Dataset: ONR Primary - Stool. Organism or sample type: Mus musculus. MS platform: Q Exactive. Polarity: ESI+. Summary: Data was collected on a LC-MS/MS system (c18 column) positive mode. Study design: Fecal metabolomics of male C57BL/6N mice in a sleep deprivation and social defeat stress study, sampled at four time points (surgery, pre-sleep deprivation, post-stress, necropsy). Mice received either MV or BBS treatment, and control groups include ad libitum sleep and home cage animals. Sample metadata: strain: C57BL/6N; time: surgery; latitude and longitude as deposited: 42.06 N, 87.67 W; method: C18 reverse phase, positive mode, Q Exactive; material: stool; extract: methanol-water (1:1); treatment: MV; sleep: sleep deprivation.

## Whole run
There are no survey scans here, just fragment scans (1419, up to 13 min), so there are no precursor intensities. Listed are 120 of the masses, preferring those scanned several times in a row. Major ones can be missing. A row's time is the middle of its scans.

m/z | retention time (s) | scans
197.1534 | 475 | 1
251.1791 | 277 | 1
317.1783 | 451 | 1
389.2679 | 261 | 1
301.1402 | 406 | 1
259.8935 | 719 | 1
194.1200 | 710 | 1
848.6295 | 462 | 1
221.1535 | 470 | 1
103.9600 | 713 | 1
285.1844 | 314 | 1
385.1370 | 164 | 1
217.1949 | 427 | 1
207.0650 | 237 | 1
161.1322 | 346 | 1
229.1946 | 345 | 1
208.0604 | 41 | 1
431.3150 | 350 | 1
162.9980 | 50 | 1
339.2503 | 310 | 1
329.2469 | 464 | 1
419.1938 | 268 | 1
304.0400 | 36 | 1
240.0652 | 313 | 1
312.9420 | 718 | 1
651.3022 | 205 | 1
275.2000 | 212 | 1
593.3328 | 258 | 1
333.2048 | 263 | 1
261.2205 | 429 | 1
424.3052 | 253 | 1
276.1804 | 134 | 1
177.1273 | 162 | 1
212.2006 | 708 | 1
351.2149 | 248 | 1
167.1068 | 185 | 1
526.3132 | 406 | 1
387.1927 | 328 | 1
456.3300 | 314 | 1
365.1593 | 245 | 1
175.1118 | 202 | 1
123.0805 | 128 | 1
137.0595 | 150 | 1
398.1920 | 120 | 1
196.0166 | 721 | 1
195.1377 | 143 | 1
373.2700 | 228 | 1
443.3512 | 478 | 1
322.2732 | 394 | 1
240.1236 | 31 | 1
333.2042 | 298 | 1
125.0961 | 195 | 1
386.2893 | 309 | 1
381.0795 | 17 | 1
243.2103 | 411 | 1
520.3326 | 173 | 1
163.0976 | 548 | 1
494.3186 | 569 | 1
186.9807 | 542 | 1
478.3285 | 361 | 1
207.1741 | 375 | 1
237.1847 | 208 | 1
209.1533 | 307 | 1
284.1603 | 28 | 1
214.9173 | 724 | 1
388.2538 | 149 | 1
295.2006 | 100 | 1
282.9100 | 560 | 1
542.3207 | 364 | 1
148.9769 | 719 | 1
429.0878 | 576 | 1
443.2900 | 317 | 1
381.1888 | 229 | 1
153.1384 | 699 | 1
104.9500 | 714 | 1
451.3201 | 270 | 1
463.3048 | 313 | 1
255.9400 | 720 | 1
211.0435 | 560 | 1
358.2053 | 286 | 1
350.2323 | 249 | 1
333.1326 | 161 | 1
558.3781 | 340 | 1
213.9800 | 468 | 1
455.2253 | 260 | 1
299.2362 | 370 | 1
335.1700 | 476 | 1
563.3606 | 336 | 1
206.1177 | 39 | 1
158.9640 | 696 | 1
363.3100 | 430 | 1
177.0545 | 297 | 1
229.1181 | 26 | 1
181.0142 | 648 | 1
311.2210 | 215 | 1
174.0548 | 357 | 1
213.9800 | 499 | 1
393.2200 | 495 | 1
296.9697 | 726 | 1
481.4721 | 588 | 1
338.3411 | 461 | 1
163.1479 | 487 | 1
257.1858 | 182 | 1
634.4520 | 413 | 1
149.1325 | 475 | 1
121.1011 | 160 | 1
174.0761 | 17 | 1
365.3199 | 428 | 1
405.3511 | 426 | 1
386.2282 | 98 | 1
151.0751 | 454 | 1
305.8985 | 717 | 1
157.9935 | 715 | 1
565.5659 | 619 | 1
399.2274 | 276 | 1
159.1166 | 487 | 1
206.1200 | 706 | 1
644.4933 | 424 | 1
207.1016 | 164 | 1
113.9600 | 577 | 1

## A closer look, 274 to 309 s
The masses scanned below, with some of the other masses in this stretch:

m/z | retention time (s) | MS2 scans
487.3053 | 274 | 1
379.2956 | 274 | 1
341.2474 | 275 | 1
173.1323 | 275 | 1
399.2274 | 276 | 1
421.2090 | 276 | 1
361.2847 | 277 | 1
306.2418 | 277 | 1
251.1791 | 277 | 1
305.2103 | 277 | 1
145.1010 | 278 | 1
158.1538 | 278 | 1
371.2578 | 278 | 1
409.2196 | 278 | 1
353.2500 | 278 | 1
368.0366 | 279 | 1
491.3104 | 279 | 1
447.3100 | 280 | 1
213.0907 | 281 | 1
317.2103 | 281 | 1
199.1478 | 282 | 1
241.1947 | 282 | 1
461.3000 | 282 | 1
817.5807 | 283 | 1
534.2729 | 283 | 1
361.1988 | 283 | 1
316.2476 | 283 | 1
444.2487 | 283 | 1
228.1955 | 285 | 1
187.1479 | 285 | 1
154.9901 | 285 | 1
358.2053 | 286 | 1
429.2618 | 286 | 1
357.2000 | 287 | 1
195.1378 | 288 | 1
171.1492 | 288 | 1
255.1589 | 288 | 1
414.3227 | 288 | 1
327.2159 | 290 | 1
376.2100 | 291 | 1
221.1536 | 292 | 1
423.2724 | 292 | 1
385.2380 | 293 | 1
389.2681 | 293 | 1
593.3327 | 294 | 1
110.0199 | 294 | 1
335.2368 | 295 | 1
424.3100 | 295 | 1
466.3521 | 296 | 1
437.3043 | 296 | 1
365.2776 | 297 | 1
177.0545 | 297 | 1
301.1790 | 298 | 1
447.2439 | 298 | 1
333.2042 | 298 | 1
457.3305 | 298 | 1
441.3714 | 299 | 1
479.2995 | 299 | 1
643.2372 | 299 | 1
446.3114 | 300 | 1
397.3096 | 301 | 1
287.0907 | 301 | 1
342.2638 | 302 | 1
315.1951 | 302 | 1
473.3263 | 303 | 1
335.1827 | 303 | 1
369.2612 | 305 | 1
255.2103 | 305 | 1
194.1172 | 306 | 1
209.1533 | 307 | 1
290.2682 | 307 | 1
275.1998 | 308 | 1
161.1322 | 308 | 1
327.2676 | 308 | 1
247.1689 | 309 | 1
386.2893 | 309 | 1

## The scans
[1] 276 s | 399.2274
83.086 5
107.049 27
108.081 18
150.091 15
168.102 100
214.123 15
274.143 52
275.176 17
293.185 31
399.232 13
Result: Likely formula C23H30N2O4 ([M+H]+, ion C23H31N2O4+). Estimated probability 0.83.

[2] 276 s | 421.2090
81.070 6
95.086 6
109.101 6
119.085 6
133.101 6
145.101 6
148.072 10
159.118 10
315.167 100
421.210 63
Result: Comes out with scan 1, and together they fit one molecule, C23H30N2O4, as [M+H]+ there and [M+Na]+ here. The ion is then C23H30N2NaO4+.

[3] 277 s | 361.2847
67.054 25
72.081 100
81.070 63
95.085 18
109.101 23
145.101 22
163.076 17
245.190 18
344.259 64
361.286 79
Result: Ion formula probably C22H37N2O2+. Estimated probability 0.50.

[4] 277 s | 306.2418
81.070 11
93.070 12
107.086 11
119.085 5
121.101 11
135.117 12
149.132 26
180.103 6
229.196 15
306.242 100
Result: Ion formula C19H32NO2+; adduct and structure open. Estimated probability 0.96.

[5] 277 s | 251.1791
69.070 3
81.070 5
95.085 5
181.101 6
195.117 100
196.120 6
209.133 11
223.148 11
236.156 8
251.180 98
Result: Ion formula C19H23+; adduct and structure open. Estimated probability 0.99.

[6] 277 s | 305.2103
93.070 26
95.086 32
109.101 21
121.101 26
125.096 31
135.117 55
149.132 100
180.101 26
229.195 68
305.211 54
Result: Peaks explained: 149.132 C11H17+, 135.117 C10H15+, 125.096 C8H13O+, 95.086 C7H11+. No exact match. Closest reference: FA 18:3;O ([M+H-H2O]+ 277.2162), shifted by +27.9949 (+CO). (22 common, 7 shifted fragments) That gives C19H29O3+. The scaffold is a hypothesis.

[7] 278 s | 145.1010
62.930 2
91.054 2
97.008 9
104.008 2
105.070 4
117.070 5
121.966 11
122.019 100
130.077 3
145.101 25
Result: Ion formula C11H13+; adduct and structure open. This scan alone may not settle the call. Much of the strong signal is not assigned to this ion.

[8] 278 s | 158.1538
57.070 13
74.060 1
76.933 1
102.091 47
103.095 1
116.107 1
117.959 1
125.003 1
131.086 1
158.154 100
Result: Likely formula C9H19NO ([M+H]+, ion C9H20NO+). Estimated probability 0.98.

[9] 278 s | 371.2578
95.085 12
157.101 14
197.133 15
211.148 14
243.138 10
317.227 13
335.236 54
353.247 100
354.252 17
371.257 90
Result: Ion formula C24H35O3+; adduct and structure open. Estimated probability 1.00. Likely class: Steroids and steroid derivatives.

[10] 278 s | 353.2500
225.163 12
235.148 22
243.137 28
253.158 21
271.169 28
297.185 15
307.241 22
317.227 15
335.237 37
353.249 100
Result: Unknown.

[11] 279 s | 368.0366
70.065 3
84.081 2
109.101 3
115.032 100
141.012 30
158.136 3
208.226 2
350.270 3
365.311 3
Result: Likely formula C14H13N3O5S2 ([M+H]+, ion C14H14N3O5S2+). Estimated probability 0.72.
Chance of each structure for C14H13N3O5S2 [M+H]+:
5'-Hydroxy meloxicam, Cc1cnc(NC(=O)C2=C(O)c3c(O)cccc3S(=O)(=O)N2C)s1, p=0.11
Cc1cnc(NC(=O)C2=C(O)c3cc(O)ccc3S(=O)(=O)N2C)s1 (in silico), p=0.06
Cc1cnc(NC(=O)C2C(=O)c3c(O)cccc3S(=O)(=O)N2C)s1 (in silico), p=0.05
Cc1cnc(NC(=O)C2C(=O)c3ccc(O)cc3S(=O)(=O)N2C)s1 (in silico), p=0.04
something else, p=0.74

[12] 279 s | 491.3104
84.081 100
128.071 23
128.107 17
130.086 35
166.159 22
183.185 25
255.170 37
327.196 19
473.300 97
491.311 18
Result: Peaks explained: 473.300 C27H41N2O5+, 255.170 C13H23N2O3+, 183.185 C11H23N2+, 130.086 C6H12NO2+, 128.071 C6H10NO2+, 84.081 C5H10N+. Ion formula probably C27H43N2O6+. Estimated probability 0.77.

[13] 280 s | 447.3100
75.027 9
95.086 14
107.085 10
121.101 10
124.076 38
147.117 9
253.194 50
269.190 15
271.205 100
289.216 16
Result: Likely formula C27H42O5 ([M+H]+, ion C27H43O5+). Estimated probability 0.80.

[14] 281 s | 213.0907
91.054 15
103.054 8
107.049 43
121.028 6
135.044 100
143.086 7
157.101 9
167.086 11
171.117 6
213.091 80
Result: Ion formula C14H13O2+; adduct and structure open. Estimated probability 1.00. Likely class: Stilbenes.

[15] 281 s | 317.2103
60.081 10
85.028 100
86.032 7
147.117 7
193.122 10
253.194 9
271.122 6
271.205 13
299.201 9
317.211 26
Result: Ion formula C20H29O3+; adduct and structure open. Estimated probability 1.00.

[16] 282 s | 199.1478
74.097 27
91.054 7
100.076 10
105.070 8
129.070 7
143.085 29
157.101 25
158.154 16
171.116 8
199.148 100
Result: Ion formula C15H19+; adduct and structure open. Estimated probability 1.00.

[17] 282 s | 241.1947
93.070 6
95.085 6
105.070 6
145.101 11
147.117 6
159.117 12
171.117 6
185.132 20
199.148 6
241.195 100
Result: Fragment formulas: 185.132 C14H17+, 159.117 C12H15+, 145.101 C11H13+, 95.085 C7H11+. Ion formula C18H25+; adduct and structure open. Estimated probability 0.99.

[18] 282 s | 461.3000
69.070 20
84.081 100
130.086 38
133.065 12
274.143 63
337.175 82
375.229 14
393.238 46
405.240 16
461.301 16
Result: Likely formula C26H40N2O5 ([M+H]+, ion C26H41N2O5+). Estimated probability 0.87.

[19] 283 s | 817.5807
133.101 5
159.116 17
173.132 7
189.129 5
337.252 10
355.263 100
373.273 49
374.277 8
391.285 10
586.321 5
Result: Fragments: 373.273 C24H37O3+, 355.263 C24H35O2+, 159.116 C12H15+. Ion formula C48H81O10+; adduct and structure open. Estimated probability 1.00. Likely class: Steroids and steroid derivatives.

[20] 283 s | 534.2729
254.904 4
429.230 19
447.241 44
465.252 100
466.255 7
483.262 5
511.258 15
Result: Formula candidates: C25H44NO9S+ 0.21.

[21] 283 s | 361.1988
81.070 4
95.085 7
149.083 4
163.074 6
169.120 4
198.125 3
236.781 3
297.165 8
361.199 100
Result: Ion formula probably C21H29O5+. This scan alone may not settle the call. Estimated probability 0.67.

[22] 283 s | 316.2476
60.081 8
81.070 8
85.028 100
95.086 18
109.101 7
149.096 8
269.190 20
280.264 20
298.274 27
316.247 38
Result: Fragment formulas: 95.086 C7H11+, 85.028 C4H5O2+. [M+H]+ of CAR 10:0, C17H33NO4 (rule-based lipid annotation).

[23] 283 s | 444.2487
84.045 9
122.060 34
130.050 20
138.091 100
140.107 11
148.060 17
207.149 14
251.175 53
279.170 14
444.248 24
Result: Formula candidates: C24H34N3O5+ 0.69. The first would be C24H33N3O5 as [M+H]+. Small ions: 140.107 C8H14NO+, 138.091 C8H12NO+, 130.050 C5H8NO3+, 122.060 C7H8NO+, 84.045 C4H6NO+.

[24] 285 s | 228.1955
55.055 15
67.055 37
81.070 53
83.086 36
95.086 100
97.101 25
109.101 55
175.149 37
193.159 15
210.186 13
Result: Ion formula C13H26NO2+; adduct and structure open. Estimated probability 1.00.

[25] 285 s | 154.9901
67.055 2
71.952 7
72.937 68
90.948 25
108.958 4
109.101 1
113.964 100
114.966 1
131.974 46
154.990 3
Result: Reads as inorganic or metal-containing ion. Estimated probability 0.80.

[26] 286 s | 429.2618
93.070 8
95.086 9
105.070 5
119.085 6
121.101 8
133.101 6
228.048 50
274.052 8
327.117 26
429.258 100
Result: Small ions: 133.101 C10H13+, 121.101 C9H13+, 119.085 C9H11+, 95.086 C7H11+, 93.070 C7H9+.

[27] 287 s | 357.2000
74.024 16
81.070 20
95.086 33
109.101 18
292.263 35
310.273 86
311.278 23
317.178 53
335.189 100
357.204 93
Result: Small ions: 109.101 C8H13+, 95.086 C7H11+, 81.070 C6H9+, 74.024 C2H4NO2+.

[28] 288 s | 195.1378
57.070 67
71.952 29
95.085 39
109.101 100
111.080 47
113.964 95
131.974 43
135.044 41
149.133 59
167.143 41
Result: Fragments: 149.133 C11H17+, 111.080 C7H11O+, 109.101 C8H13+, 57.070 C4H9+. Likely formula C12H18O2 ([M+H]+, ion C12H19O2+). Estimated probability 0.73.

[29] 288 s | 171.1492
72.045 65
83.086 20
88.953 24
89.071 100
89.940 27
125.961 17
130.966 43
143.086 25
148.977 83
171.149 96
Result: Tentatively 3-Cyclohexyl-1,1-dimethylurea, CN(C)C(=O)NC1CCCCC1 (C9H18N2O, [M+H]+).

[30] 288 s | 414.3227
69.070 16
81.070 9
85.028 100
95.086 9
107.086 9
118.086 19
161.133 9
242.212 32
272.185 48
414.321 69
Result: Level 3: CAR 16:1;O | C23H43NO5 | [M+H]+.

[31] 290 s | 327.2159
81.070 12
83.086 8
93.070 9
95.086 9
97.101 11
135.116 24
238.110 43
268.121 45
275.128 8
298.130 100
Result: Ion formula C18H31O5+; adduct and structure open. This scan alone may not settle the call. Much of the strong signal is not assigned to this ion.

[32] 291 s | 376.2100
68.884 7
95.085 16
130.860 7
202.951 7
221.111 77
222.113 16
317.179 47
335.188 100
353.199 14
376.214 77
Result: Small ions: 95.085 C7H11+.

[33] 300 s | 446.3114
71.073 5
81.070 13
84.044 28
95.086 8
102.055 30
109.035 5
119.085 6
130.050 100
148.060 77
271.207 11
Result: Fragment formulas: 148.060 C5H10NO4+, 130.050 C5H8NO3+, 102.055 C4H8NO2+, 84.044 C4H6NO+. Likely formula C23H43NO7 ([M+H]+, ion C23H44NO7+). Estimated probability 0.99. Likely class: Carboxylic acids and derivatives.
Chance of each structure for C23H43NO7 [M+H]+:
CCCCCCCCC(O)C(O)CCCCCCCC(=O)NC(CCC(=O)O)C(=O)O (in silico), p=0.06
O=C(O)CCC(NC(=O)CC(O)CCCCCCCCCCCCCCCO)C(=O)O (in silico), p=0.05
CCCCCC(OC(=O)CCC(N)C(=O)O)C(O)CCCCCCCCCCC(=O)O, p=0.05
something else, p=0.84

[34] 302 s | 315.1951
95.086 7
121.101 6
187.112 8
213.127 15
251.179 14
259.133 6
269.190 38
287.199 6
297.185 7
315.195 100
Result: Assigned ions: 269.190 C19H25O+, 213.127 C15H17O+. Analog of 7-oxo-13-epi-pimara-8,15-dien-18-oic acid (C=CC1(C)CCC2=C(C1)C(=O)CC1C(C)(C(=O)O)CCCC21C); mass difference -2.0157, -H2. 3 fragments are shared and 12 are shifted. Formula C20H26O3, [M+H]+. The formula is firmer than the structure.

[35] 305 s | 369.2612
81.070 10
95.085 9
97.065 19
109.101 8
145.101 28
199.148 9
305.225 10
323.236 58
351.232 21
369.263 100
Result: Small ions: 145.101 C11H13+, 109.101 C8H13+, 97.065 C6H9O+, 95.085 C7H11+, 81.070 C6H9+.

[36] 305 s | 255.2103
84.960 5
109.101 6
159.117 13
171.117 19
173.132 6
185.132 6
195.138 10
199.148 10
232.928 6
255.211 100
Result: Ion formula C19H27+; adduct and structure open. This scan alone may not settle the call. Estimated probability 0.97.

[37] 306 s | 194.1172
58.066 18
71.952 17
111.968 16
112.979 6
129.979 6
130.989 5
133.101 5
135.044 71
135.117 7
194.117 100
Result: Peaks explained: 135.044 C8H7O2+, 58.066 C3H8N+. Likely formula C11H16NO2 ([M]+, ion C11H16NO2+). Estimated probability 0.79.
Chance of each structure for C11H16NO2 [M]+:
(4-carboxyphenyl)methyl-trimethylazanium, C[N+](C)(C)Cc1ccc(C(=O)O)cc1, p=0.48
(3-carboxyphenyl)methyl-trimethylazanium, C[N+](C)(C)Cc1cccc(C(=O)O)c1, p=0.03
something else, p=0.49

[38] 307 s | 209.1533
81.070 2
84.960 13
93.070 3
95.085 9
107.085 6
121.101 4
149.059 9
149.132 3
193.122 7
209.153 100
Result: Ion formula C13H21O2+; adduct and structure open. Estimated probability 0.99.

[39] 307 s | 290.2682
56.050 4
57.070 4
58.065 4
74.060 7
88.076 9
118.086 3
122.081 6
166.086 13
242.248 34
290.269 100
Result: Assigned ions: 242.248 C15H32NO+, 88.076 C4H10NO+. Likely formula C16H35NO3 ([M+H]+, ion C16H36NO3+). Estimated probability 0.86. Likely class: Organonitrogen compounds.
Chance of each structure for C16H35NO3 [M+H]+:
N,N-bis(2-hydroxyethyl)dodecan-1-amine oxide, CCCCCCCCCCCC[N+]([O-])(CCO)CCO, p=0.49
something else, p=0.51

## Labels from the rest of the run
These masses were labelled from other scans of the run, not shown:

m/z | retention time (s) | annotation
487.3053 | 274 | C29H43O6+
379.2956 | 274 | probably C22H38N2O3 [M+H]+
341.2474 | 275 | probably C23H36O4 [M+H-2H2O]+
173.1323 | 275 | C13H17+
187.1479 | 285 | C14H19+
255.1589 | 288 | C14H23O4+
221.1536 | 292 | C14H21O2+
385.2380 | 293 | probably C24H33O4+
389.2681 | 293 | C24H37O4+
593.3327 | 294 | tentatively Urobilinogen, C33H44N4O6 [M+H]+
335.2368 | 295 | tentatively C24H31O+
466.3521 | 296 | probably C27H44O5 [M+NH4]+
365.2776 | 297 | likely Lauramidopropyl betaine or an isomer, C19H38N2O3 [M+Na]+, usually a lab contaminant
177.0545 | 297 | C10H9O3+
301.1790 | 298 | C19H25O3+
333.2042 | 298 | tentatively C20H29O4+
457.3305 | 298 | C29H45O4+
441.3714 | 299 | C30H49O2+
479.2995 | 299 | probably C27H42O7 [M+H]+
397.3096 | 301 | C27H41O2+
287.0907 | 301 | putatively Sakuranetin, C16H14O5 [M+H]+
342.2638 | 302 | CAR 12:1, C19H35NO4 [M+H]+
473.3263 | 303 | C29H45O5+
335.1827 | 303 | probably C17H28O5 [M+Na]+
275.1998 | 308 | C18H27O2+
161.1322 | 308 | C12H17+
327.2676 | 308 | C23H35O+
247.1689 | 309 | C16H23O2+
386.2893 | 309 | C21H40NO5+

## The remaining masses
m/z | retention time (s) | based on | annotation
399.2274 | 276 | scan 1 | probably C23H30N2O4 [M+H]+
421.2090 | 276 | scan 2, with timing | probably [M+Na]+ of the molecule that gives 399.2274 (C23H30N2O4)
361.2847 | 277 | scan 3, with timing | probably [M+H-H2O]+ of the molecule that gives 379.2956 (C22H38N2O3)
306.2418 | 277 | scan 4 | C19H32NO2+
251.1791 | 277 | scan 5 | C19H23+
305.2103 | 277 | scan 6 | C19H29O3+
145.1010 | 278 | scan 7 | probably C11H13+ (the spectrum may be mixed)
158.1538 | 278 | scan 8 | probably C9H19NO [M+H]+
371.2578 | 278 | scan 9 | C24H35O3+
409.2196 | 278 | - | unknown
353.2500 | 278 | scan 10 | unknown
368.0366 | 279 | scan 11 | probably C14H13N3O5S2 [M+H]+
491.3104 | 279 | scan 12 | tentatively C27H43N2O6+
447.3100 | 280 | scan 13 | probably C27H42O5 [M+H]+
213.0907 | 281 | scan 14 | C14H13O2+
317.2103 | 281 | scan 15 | C20H29O3+
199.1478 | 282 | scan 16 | C15H19+
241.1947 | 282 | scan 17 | C18H25+
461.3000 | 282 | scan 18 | probably C26H40N2O5 [M+H]+
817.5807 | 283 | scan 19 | C48H81O10+
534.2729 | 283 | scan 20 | unknown
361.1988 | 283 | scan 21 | tentatively C21H29O5+
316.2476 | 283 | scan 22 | CAR 10:0, C17H33NO4 [M+H]+
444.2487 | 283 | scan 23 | unknown
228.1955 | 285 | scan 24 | C13H26NO2+
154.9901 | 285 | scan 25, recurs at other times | probably an inorganic or metal-containing ion (perhaps background, or a peak's tail)
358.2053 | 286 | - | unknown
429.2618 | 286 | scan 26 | unknown
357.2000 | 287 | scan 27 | unknown
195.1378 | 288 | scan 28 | probably C12H18O2 [M+H]+
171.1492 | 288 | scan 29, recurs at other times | tentatively 3-Cyclohexyl-1,1-dimethylurea, C9H18N2O [M+H]+ (perhaps background, or a peak's tail)
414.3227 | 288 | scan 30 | CAR 16:1;O, C23H43NO5 [M+H]+
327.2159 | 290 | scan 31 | probably C18H31O5+ (the spectrum may be mixed)
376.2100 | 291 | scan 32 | unknown
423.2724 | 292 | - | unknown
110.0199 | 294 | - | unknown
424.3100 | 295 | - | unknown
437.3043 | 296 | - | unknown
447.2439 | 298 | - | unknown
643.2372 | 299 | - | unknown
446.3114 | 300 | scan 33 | probably C23H43NO7 [M+H]+
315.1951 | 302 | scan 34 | probably C20H26O3 [M+H]+
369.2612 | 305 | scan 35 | unknown
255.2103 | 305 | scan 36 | probably C19H27+
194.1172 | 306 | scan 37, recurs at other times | probably C11H16NO2 [M]+ (perhaps background, or a peak's tail)
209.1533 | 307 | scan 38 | C13H21O2+
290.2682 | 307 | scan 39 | probably C16H35NO3 [M+H]+

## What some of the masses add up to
- At 274 s, 2 masses probably come from one molecule, C22H38N2O3: 379.2956 [M+H]+ and 361.2847 [M+H-H2O]+.
- At 276 s, 2 masses probably come from one molecule, C23H30N2O4: 399.2274 [M+H]+ and 421.2090 [M+Na]+.